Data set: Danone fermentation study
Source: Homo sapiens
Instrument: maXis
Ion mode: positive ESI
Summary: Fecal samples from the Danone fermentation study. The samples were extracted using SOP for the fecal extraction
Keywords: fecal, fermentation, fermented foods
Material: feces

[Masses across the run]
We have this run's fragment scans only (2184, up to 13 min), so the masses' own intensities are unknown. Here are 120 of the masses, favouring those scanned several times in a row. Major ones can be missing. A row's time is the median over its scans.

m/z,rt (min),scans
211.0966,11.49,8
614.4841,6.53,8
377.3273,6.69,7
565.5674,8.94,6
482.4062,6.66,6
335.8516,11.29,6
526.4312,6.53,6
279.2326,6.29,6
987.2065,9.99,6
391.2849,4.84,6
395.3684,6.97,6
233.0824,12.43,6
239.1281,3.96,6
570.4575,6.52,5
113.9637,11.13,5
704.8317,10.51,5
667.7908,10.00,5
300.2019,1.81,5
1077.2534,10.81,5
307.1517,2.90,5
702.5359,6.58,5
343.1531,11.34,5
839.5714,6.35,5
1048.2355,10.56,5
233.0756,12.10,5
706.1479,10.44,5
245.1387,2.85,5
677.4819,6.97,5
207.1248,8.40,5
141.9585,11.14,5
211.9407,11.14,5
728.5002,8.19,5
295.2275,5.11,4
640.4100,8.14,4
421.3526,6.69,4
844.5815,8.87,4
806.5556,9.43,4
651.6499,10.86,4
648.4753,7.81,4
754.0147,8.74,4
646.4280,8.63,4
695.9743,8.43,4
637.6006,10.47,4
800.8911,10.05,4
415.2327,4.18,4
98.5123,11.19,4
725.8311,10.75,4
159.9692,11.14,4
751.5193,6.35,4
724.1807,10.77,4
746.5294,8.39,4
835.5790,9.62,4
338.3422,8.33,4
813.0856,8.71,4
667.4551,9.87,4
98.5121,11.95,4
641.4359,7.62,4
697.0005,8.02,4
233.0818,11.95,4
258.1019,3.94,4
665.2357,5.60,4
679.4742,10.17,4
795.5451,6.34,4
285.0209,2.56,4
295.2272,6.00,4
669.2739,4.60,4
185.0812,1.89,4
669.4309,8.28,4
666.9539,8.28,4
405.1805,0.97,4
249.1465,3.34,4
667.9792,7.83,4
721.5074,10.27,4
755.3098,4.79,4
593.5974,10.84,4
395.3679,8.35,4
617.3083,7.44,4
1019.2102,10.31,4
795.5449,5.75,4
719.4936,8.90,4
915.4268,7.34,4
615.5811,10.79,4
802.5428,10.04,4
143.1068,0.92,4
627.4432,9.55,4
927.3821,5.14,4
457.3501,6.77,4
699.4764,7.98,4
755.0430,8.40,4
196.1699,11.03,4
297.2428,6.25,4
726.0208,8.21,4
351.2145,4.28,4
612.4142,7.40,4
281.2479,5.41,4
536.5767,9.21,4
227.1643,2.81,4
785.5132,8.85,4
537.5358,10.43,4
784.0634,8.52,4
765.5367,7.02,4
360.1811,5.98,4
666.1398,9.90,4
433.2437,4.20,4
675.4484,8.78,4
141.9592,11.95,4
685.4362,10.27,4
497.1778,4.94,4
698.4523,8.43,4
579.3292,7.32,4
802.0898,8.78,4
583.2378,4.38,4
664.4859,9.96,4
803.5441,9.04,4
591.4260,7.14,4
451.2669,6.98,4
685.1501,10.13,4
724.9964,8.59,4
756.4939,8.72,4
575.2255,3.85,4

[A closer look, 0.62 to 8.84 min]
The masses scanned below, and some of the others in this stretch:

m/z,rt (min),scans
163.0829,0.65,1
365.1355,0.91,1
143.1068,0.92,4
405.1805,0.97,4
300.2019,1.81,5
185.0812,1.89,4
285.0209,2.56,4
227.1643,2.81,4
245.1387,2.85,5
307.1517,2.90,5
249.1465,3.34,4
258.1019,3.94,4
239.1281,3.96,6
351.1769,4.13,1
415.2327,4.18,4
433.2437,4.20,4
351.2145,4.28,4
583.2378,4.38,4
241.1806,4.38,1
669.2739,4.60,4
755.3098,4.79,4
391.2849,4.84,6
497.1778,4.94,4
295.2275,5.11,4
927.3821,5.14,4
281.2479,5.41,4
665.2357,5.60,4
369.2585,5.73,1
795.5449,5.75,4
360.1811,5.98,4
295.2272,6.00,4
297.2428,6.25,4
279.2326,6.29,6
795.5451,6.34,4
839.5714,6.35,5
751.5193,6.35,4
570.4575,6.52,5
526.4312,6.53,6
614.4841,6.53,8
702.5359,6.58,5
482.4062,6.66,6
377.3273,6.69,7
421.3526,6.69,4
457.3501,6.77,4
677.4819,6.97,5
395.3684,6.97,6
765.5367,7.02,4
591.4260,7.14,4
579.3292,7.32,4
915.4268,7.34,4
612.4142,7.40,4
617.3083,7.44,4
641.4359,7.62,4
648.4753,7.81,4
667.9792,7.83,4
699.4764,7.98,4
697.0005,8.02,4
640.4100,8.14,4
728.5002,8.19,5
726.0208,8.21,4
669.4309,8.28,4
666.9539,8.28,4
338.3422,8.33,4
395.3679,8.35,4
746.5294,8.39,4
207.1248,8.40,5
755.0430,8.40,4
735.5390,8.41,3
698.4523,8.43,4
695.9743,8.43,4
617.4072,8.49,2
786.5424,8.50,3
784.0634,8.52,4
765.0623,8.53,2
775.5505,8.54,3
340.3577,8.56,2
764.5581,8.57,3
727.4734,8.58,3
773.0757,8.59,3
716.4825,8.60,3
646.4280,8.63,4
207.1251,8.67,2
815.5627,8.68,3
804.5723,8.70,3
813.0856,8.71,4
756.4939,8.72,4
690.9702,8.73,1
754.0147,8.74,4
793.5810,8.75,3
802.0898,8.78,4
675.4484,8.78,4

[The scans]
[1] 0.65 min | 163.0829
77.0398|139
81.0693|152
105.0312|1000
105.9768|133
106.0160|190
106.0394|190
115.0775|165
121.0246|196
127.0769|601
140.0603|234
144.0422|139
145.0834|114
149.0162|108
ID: Fragments with one fitting formula: 106.0394 C5H4N3+, 81.0693 C6H9+. No confident formula. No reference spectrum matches.

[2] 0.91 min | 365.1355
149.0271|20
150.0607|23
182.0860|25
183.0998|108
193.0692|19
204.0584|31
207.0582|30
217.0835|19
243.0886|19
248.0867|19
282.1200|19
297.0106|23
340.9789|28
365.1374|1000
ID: Ion formula probably C20H22NaO5+. Another ion of the same compound would help confirm this.

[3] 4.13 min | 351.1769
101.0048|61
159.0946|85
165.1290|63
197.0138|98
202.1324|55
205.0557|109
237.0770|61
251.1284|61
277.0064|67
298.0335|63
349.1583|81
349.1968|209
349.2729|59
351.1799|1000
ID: No confident formula. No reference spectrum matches.

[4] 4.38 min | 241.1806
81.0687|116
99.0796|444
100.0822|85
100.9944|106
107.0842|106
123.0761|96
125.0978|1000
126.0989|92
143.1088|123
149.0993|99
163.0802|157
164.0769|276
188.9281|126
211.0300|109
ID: Ion formula probably C14H25O3+. This scan alone may not settle the call. Much of the strong signal is not assigned to this ion.

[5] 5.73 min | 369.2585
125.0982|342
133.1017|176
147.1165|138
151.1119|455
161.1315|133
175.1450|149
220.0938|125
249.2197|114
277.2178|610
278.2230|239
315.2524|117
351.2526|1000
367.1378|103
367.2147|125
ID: Fragments with one fitting formula: 151.1119 C10H15O+, 147.1165 C11H15+, 133.1017 C10H13+. No confident formula. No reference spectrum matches.

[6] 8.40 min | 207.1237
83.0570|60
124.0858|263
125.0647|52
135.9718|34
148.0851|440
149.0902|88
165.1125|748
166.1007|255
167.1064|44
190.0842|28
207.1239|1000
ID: Ion formula probably C10H15N4O+. This scan alone may not settle the call.

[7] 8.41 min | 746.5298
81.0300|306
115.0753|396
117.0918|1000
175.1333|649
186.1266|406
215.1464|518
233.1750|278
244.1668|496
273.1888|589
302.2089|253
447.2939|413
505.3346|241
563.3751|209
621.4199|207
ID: Fragments with one fitting formula: 117.0918 C6H13O2+, 115.0753 C6H11O2+. No confident formula. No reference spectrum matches.

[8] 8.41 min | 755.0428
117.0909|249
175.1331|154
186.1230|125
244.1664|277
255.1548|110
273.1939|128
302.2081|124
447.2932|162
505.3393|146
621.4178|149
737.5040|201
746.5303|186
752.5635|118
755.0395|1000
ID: Fragments with one fitting formula: 117.0909 C6H13O2+. No confident formula. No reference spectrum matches.

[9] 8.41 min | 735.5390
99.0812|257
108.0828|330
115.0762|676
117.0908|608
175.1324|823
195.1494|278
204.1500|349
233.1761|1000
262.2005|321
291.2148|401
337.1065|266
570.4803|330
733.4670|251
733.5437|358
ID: Fragments with one fitting formula: 99.0812 C6H11O+. No confident formula. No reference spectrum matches.

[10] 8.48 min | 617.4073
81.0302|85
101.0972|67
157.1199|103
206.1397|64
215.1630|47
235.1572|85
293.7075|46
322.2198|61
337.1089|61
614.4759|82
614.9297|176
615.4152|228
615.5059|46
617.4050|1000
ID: Ion formula probably C36H57O8+. This scan alone may not settle the call.

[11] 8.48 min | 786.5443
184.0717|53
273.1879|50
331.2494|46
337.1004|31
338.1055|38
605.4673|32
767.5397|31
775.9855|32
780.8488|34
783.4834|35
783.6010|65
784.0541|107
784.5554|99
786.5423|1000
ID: Ion formula probably C46H77NO7P+.

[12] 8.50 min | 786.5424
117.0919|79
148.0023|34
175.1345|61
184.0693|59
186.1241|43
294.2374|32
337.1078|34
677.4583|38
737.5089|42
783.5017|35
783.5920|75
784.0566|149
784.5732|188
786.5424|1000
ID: Ion formula probably C46H77NO7P+. This scan alone may not settle the call.

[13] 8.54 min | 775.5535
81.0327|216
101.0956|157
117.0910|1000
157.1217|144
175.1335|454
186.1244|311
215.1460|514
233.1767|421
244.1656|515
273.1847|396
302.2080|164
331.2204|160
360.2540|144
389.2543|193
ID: Fragments with one fitting formula: 117.0910 C6H13O2+. No confident formula. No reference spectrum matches.

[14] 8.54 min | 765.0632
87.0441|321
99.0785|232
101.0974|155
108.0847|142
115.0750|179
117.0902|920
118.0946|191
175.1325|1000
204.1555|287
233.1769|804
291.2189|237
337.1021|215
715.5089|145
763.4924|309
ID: Fragments with one fitting formula: 87.0441 C4H7O2+. No confident formula. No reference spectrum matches.

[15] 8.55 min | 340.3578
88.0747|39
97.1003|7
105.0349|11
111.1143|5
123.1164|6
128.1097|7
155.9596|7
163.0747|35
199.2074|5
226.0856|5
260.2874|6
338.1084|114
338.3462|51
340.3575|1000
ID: Composition C22H46NO+; not identified further. This scan alone may not settle the call.

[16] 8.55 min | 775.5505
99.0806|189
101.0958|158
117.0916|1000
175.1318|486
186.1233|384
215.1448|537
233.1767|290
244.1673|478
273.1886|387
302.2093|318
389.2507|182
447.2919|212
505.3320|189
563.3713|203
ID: Fragments with one fitting formula: 117.0916 C6H13O2+, 99.0806 C6H11O+. No confident formula. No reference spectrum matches.

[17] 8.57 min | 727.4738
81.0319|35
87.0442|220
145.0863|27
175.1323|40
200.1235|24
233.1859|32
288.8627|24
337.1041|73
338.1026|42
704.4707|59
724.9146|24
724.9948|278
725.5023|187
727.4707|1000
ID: Fragments with one fitting formula: 145.0863 C7H13O3+, 87.0442 C4H7O2+. No confident formula. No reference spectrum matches.

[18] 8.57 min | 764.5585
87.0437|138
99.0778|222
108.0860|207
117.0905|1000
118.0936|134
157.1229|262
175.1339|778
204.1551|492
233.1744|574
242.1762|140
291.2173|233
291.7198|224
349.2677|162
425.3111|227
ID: Ion formula probably C44H79NO7P+. This scan alone may not settle the call.

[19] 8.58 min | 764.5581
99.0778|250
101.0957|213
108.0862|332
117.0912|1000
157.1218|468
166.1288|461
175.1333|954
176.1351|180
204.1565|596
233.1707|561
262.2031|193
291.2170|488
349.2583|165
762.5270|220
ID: Ion formula probably C44H79NO7P+. This scan alone may not settle the call.

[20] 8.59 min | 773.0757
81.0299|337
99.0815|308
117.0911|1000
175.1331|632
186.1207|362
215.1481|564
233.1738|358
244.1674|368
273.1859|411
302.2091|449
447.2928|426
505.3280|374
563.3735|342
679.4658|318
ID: Fragments with one fitting formula: 117.0911 C6H13O2+. No confident formula. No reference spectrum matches.

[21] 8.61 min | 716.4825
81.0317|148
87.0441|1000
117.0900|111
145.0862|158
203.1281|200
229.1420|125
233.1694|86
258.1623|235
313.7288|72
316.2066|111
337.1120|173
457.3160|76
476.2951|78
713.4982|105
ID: Fragments with one fitting formula: 145.0862 C7H13O3+, 87.0441 C4H7O2+. No confident formula. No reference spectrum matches.

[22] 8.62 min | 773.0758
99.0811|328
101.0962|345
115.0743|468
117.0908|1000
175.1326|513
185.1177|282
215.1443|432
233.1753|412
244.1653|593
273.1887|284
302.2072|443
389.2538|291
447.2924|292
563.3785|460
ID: Fragments with one fitting formula: 101.0962 C6H13O+, 99.0811 C6H11O+. No confident formula. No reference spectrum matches.

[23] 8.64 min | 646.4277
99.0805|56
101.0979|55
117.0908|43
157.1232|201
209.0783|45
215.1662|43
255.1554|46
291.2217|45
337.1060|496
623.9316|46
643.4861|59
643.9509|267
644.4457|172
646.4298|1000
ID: Fragments with one fitting formula: 99.0805 C6H11O+. No confident formula. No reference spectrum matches.

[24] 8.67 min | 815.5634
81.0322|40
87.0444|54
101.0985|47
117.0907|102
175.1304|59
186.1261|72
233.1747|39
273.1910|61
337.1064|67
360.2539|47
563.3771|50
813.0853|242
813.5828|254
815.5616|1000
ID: Fragments with one fitting formula: 87.0444 C4H7O2+. No confident formula. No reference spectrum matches.

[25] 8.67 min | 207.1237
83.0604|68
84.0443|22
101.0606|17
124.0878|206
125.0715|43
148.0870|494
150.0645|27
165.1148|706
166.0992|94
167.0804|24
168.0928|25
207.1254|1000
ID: Ion C10H15N4O+, likely [M+H]+ of C10H14N4O; structure open.

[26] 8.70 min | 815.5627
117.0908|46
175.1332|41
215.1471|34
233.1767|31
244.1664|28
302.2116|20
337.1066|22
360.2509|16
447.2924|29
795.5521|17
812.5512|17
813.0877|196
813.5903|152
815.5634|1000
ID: Ion formula probably C42H82NNaO10P+. The selected precursor is its M+1 isotope peak.

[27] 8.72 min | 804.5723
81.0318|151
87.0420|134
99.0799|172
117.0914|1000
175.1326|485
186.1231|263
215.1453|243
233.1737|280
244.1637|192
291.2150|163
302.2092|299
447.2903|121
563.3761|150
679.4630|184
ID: Fragments with one fitting formula: 117.0914 C6H13O2+. No confident formula. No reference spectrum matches.

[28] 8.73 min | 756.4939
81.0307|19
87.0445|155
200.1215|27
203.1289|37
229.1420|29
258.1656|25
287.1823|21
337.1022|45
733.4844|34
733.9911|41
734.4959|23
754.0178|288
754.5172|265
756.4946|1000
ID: Fragments with one fitting formula: 87.0445 C4H7O2+. No confident formula. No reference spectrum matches.

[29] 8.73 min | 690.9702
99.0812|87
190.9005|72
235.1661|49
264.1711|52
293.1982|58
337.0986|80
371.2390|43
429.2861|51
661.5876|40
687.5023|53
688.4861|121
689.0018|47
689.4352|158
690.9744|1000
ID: Fragments with one fitting formula: 99.0812 C6H11O+. No confident formula. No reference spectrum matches.

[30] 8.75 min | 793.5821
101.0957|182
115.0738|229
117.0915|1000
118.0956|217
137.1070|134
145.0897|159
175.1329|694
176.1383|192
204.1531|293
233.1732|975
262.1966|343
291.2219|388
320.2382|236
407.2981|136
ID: Fragments with one fitting formula: 137.1070 C8H13N2+, 117.0915 C6H13O2+. No confident formula. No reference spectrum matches.

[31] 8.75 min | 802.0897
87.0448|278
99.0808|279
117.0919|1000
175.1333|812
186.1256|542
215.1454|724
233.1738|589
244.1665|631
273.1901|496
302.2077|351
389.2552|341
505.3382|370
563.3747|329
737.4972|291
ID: Fragments with one fitting formula: 99.0808 C6H11O+, 87.0448 C4H7O2+. No confident formula. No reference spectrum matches.

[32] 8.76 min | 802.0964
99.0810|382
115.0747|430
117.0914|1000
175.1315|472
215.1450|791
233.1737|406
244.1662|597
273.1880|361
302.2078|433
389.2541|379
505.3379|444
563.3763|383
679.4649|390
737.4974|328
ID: Fragments with one fitting formula: 117.0914 C6H13O2+, 99.0810 C6H11O+. No confident formula. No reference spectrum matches.

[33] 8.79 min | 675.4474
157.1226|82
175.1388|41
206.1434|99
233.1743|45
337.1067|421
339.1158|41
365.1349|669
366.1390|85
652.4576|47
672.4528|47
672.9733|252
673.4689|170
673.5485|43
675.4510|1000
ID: Fragments with one fitting formula: 157.1226 C9H17O2+. No confident formula. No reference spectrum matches.

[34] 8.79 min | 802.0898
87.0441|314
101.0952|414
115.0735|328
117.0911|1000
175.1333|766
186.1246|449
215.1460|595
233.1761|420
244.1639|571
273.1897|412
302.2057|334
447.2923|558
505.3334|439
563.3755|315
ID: Fragments with one fitting formula: 117.0911 C6H13O2+, 87.0441 C4H7O2+. No confident formula. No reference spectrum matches.

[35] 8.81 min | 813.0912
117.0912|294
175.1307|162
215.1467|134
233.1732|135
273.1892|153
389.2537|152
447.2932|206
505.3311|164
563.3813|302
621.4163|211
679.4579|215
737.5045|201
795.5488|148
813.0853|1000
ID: Fragments with one fitting formula: 117.0912 C6H13O2+. No confident formula. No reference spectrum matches.

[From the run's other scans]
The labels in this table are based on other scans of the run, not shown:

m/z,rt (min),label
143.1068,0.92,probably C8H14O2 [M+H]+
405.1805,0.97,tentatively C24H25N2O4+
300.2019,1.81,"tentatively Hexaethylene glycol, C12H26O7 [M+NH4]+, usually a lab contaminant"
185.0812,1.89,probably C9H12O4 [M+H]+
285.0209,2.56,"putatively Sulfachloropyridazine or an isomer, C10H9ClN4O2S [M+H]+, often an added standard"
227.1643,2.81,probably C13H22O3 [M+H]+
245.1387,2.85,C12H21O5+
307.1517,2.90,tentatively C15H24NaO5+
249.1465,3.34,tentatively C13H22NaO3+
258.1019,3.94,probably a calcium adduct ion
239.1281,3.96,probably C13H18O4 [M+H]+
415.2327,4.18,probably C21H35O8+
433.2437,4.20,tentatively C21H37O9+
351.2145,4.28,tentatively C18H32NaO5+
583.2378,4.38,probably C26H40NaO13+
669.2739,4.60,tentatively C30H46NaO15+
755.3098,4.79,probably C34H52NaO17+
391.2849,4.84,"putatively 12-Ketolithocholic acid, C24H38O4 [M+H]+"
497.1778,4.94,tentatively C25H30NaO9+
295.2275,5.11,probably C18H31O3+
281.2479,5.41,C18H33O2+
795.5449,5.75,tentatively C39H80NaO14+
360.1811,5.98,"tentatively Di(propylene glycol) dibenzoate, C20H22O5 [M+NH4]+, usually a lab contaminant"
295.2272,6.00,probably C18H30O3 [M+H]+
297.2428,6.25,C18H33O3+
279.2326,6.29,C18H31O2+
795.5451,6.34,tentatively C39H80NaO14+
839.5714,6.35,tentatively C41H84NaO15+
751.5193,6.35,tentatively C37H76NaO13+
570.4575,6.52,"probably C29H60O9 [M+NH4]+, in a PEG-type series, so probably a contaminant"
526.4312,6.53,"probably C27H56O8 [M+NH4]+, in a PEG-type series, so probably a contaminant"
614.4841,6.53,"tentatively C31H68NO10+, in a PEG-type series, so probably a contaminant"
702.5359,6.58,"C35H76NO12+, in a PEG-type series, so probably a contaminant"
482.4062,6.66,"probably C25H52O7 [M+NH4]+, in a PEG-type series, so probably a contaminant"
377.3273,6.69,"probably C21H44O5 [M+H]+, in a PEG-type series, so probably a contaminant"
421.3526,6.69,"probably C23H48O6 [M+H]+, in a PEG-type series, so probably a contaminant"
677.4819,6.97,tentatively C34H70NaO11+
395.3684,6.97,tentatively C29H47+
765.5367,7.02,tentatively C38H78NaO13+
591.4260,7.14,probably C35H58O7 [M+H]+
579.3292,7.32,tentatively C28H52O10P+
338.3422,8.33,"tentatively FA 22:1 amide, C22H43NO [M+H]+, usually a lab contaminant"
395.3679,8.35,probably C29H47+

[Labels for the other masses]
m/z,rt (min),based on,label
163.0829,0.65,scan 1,unlabelled
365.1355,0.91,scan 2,tentatively C20H22NaO5+
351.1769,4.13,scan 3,unlabelled
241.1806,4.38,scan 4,tentatively C14H25O3+ (the spectrum may be mixed)
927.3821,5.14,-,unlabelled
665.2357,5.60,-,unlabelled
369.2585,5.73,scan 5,unlabelled
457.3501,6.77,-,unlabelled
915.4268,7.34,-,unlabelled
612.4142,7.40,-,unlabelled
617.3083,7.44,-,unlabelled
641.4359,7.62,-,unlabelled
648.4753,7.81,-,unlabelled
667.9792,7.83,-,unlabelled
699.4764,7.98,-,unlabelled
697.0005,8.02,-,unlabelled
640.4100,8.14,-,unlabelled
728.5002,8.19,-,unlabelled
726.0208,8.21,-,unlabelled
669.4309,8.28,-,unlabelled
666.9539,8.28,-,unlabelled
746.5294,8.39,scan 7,unlabelled
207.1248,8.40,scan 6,tentatively C10H15N4O+
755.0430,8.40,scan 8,unlabelled
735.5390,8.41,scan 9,unlabelled
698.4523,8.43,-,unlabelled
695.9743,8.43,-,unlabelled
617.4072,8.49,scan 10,tentatively C36H57O8+
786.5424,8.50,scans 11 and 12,tentatively C46H77NO7P+
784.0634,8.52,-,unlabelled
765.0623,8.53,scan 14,unlabelled
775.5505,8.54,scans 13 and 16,unlabelled
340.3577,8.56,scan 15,probably C22H46NO+
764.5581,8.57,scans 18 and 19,tentatively C44H79NO7P+
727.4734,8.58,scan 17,unlabelled
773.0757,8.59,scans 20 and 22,unlabelled
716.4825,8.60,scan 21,unlabelled
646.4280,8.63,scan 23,unlabelled
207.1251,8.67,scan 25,probably C10H14N4O [M+H]+
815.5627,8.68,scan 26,perhaps an isotope peak of C42H82NNaO10P+
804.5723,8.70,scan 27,unlabelled
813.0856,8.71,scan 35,unlabelled
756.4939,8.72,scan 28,unlabelled
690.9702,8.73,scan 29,unlabelled
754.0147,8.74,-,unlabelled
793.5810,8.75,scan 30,unlabelled
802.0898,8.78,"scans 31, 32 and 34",unlabelled
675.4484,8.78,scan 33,unlabelled